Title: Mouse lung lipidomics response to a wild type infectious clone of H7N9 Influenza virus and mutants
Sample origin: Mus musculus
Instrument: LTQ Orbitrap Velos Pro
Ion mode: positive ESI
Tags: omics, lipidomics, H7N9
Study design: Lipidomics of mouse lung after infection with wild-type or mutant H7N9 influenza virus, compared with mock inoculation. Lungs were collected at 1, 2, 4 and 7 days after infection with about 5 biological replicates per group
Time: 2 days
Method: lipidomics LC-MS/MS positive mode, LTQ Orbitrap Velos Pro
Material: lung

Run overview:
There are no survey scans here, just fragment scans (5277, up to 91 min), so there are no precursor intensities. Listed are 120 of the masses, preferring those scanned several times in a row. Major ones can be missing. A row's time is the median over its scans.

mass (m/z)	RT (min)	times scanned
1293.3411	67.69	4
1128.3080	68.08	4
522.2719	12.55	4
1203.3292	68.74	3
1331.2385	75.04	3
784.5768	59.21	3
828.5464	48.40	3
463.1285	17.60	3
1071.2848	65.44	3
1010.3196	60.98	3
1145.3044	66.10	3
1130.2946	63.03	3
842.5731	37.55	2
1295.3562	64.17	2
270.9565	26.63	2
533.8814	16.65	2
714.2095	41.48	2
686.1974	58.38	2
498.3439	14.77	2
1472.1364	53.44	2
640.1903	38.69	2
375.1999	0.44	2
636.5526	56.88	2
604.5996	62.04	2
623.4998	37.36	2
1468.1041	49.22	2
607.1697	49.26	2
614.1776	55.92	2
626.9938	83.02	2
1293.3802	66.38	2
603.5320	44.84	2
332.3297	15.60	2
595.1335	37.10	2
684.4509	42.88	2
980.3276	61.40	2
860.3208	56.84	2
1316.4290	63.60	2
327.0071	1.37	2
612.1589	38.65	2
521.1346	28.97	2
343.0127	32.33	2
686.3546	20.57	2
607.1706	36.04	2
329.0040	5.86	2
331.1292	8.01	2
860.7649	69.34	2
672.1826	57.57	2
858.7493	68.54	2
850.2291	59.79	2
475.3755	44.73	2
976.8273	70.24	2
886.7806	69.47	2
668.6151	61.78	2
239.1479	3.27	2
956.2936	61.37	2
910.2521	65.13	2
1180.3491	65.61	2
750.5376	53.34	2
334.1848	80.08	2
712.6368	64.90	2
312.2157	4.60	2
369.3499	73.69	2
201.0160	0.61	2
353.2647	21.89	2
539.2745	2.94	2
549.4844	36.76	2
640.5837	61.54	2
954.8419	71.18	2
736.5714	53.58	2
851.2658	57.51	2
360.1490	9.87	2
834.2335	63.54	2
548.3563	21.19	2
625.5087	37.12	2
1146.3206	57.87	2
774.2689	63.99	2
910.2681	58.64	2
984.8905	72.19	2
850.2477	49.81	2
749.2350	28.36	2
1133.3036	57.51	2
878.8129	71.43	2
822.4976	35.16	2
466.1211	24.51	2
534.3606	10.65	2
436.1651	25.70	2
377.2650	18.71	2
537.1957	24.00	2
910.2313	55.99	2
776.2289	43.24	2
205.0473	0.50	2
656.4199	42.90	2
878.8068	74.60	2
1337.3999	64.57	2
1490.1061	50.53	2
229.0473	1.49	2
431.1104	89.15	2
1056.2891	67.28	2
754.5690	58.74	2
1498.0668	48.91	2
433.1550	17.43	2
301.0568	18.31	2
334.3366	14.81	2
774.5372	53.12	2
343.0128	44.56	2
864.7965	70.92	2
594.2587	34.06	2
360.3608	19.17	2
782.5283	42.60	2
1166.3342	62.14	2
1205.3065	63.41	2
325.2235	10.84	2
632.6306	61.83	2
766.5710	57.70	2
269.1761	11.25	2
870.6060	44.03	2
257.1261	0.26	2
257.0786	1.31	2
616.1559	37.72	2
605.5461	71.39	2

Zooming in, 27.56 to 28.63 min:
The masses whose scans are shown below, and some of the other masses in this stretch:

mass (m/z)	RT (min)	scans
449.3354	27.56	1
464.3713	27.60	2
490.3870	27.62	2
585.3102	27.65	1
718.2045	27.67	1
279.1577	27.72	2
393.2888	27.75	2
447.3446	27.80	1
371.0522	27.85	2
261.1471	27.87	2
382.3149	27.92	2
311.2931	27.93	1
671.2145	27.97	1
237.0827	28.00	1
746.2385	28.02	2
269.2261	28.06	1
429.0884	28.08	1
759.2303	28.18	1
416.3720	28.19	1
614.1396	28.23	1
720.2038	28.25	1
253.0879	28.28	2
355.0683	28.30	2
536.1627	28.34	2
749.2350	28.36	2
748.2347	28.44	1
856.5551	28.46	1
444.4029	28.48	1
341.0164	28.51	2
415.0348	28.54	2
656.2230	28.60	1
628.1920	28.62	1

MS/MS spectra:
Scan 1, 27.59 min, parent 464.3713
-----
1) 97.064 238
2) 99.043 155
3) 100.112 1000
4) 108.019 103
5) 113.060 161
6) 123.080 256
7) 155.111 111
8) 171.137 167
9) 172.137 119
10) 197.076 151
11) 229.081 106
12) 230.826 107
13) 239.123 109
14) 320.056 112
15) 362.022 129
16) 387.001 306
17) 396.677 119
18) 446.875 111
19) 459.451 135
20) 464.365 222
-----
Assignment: Tentative composition C28H50NO4+. Confidence 0.76.
Peak formulas, by exact mass: 97.064 = C6H9O+ | 99.043 = C5H7O2+ | 100.112 = C6H14N+ | 113.060 = C6H9O2+ | 123.080 = C8H11O+ | 171.137 = C10H19O2+

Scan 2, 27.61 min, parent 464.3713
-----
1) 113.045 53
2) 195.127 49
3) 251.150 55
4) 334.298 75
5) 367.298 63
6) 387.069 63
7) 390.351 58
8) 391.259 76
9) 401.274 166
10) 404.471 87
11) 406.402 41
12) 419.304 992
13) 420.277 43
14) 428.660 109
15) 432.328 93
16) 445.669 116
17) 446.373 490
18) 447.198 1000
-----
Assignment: Tentative composition C28H50NO4+. A better scan would help confirm this. Much of the strong signal is not assigned to this ion.

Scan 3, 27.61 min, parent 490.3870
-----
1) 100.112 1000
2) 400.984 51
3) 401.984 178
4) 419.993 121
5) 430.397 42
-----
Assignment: Tentative composition C30H52NO4+. Confidence 0.80.
Peak formulas, by exact mass: 100.112 = C6H14N+

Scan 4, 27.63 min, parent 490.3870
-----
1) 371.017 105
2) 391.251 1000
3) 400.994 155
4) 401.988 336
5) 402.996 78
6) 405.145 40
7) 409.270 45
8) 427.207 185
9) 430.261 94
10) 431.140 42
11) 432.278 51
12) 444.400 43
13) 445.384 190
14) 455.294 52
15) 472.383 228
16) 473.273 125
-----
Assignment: Tentative composition C30H52NO4+. Much of the strong signal is not assigned to this ion.

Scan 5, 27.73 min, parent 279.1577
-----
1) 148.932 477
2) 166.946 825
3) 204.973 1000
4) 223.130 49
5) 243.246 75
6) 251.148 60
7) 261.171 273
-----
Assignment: The ion is C16H23O4+. A better scan would help confirm this. Much of the strong signal is not assigned to this ion.

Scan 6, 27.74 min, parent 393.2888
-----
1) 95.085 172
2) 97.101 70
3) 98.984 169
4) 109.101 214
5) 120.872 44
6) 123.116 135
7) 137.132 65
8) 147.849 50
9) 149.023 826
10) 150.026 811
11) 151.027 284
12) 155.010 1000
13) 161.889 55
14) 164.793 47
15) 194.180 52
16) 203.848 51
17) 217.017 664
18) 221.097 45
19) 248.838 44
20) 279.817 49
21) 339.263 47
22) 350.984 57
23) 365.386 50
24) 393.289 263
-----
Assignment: Fragments with one fitting formula: 137.132 C10H17+, 123.116 C9H15+, 109.101 C8H13+, 97.101 C7H13+, 95.085 C7H11+.

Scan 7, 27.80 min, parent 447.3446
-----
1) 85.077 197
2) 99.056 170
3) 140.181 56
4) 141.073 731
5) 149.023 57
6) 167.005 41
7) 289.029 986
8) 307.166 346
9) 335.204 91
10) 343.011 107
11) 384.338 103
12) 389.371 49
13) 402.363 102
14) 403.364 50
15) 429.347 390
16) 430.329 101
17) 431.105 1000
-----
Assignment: Tentative composition C28H47O4+. Much of the strong signal is not assigned to this ion.

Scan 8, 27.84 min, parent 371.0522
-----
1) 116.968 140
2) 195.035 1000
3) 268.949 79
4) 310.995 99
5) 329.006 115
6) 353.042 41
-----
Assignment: Likely metal adduct ion. A better scan would help confirm this. Confidence 0.76.

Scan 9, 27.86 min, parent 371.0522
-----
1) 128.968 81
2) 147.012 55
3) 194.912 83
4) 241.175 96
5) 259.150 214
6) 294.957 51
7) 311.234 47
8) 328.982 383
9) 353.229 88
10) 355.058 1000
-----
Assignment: Likely metal adduct ion. A better scan would help confirm this. Confidence 0.76.

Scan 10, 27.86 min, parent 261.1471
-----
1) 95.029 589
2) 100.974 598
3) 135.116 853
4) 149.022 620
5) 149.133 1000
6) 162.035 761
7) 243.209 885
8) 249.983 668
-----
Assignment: Tentative composition C16H21O3+. This ion alone may not settle the call.

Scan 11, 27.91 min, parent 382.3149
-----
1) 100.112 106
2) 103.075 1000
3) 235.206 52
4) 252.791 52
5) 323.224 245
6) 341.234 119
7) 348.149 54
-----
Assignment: Fragments with one fitting formula: 100.112 C6H14N+.

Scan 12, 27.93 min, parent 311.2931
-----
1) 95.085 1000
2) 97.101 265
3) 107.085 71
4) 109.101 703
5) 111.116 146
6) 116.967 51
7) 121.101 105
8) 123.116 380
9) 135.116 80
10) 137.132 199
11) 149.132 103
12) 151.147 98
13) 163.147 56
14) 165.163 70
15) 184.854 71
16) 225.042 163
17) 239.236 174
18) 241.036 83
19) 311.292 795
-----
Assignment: The ion is C20H39O2+. Confidence 0.91.
Peak formulas, by exact mass: 95.085 = C7H11+ | 97.101 = C7H13+ | 107.085 = C8H11+ | 109.101 = C8H13+ | 111.116 = C8H15+ | 121.101 = C9H13+ | 123.116 = C9H15+ (C11H24O2 lost) | 135.116 = C10H15+ | 137.132 = C10H17+ (C10H22O2 lost) | 149.132 = C11H17+ | 151.147 = C11H19+ (C9H20O2 lost) | 163.147 = C12H19+ | 165.163 = C12H21+ (C8H18O2 lost) | 239.236 = C16H31O+ (C4H8O lost) | 311.292 = C20H39O2+ (precursor)

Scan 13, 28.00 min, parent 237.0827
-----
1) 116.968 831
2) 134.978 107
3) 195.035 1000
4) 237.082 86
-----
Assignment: Likely inorganic or metal-containing ion. Confidence 0.93.

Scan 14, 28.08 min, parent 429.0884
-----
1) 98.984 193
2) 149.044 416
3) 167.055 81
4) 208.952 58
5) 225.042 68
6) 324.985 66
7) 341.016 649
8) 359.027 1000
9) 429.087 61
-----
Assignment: Likely siloxane background ion. Confidence 0.95.

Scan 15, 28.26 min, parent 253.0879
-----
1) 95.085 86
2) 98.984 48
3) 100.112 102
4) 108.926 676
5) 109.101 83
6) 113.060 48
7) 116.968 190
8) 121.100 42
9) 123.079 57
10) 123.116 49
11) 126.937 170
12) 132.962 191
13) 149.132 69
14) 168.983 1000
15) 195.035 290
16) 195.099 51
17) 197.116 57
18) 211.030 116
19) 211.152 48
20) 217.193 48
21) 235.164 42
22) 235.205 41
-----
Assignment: Fragments with one fitting formula: 149.132 C11H17+, 109.101 C8H13+, 95.085 C7H11+.

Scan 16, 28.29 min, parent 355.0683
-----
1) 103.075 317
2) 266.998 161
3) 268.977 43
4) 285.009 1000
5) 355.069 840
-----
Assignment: Likely siloxane background ion. Confidence 0.95.

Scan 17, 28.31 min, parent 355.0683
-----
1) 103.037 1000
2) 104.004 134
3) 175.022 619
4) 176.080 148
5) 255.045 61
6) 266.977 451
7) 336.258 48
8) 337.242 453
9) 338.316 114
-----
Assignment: Likely siloxane background ion. A better scan would help confirm this. Confidence 0.93.

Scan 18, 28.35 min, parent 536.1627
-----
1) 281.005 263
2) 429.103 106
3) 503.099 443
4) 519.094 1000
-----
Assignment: Likely siloxane background ion. A better scan would help confirm this. Confidence 0.93.

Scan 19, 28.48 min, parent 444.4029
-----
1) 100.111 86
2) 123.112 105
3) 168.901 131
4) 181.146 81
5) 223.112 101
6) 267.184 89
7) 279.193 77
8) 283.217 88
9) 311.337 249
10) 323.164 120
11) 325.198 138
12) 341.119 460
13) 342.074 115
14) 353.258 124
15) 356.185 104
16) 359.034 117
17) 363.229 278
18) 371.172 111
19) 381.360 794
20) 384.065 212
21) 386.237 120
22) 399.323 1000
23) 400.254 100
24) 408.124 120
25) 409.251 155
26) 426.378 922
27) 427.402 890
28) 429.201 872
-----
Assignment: Tentative composition C26H54NO4+. Much of the strong signal is not assigned to this ion.

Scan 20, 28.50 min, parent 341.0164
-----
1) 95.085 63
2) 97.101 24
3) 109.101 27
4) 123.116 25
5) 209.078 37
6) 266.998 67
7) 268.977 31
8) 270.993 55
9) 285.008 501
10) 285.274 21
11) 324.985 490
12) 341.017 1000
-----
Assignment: Fragments with one fitting formula: 123.116 C9H15+, 109.101 C8H13+, 95.085 C7H11+.

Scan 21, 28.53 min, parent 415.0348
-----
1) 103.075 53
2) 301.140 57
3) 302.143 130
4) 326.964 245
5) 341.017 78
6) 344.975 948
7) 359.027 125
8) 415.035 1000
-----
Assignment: Likely inorganic or metal-containing ion. Confidence 0.80.

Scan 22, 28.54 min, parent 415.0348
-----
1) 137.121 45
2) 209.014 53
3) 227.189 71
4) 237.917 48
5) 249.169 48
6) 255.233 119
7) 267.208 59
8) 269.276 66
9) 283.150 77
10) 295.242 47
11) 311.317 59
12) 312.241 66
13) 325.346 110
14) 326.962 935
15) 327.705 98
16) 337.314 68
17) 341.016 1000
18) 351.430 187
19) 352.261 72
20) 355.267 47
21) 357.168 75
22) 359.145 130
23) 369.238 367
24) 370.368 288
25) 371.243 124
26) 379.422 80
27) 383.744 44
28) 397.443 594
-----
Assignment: Likely inorganic or metal-containing ion. A better scan would help confirm this. Confidence 0.78.

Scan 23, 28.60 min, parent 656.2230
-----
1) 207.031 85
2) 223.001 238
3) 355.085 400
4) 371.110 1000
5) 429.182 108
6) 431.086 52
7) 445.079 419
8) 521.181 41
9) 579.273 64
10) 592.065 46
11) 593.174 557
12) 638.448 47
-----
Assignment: Likely siloxane background ion. A better scan would help confirm this. Confidence 0.92.

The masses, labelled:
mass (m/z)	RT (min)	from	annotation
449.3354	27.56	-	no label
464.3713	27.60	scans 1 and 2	tentatively C28H50NO4+
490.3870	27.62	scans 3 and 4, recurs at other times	tentatively C30H52NO4+ (perhaps background, or a peak's tail)
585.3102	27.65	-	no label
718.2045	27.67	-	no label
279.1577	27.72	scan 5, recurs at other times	probably C16H23O4+ (the spectrum may be mixed) (perhaps background, or a peak's tail)
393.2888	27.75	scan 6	no label
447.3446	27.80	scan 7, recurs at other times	tentatively C28H47O4+ (the spectrum may be mixed) (perhaps background, or a peak's tail)
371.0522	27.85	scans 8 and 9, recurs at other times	probably a metal adduct ion (perhaps background, or a peak's tail)
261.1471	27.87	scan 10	tentatively C16H21O3+
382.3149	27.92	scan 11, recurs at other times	no label (perhaps background, or a peak's tail)
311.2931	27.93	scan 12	C20H39O2+
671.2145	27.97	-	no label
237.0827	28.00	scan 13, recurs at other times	probably an inorganic or metal-containing ion (perhaps background, or a peak's tail)
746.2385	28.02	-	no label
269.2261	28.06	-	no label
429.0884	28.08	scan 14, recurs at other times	probably a siloxane background ion (perhaps background, or a peak's tail)
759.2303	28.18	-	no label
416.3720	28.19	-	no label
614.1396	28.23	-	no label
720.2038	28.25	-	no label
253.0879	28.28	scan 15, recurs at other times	no label (perhaps background, or a peak's tail)
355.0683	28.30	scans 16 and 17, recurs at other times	probably a siloxane background ion (perhaps background, or a peak's tail)
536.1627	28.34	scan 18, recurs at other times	probably a siloxane background ion (perhaps background, or a peak's tail)
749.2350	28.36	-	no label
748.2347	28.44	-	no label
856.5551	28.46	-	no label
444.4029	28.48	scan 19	tentatively C26H54NO4+ (the spectrum may be mixed)
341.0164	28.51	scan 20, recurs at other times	no label (perhaps background, or a peak's tail)
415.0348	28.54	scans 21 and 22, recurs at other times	probably an inorganic or metal-containing ion (perhaps background, or a peak's tail)
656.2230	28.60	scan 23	probably a siloxane background ion
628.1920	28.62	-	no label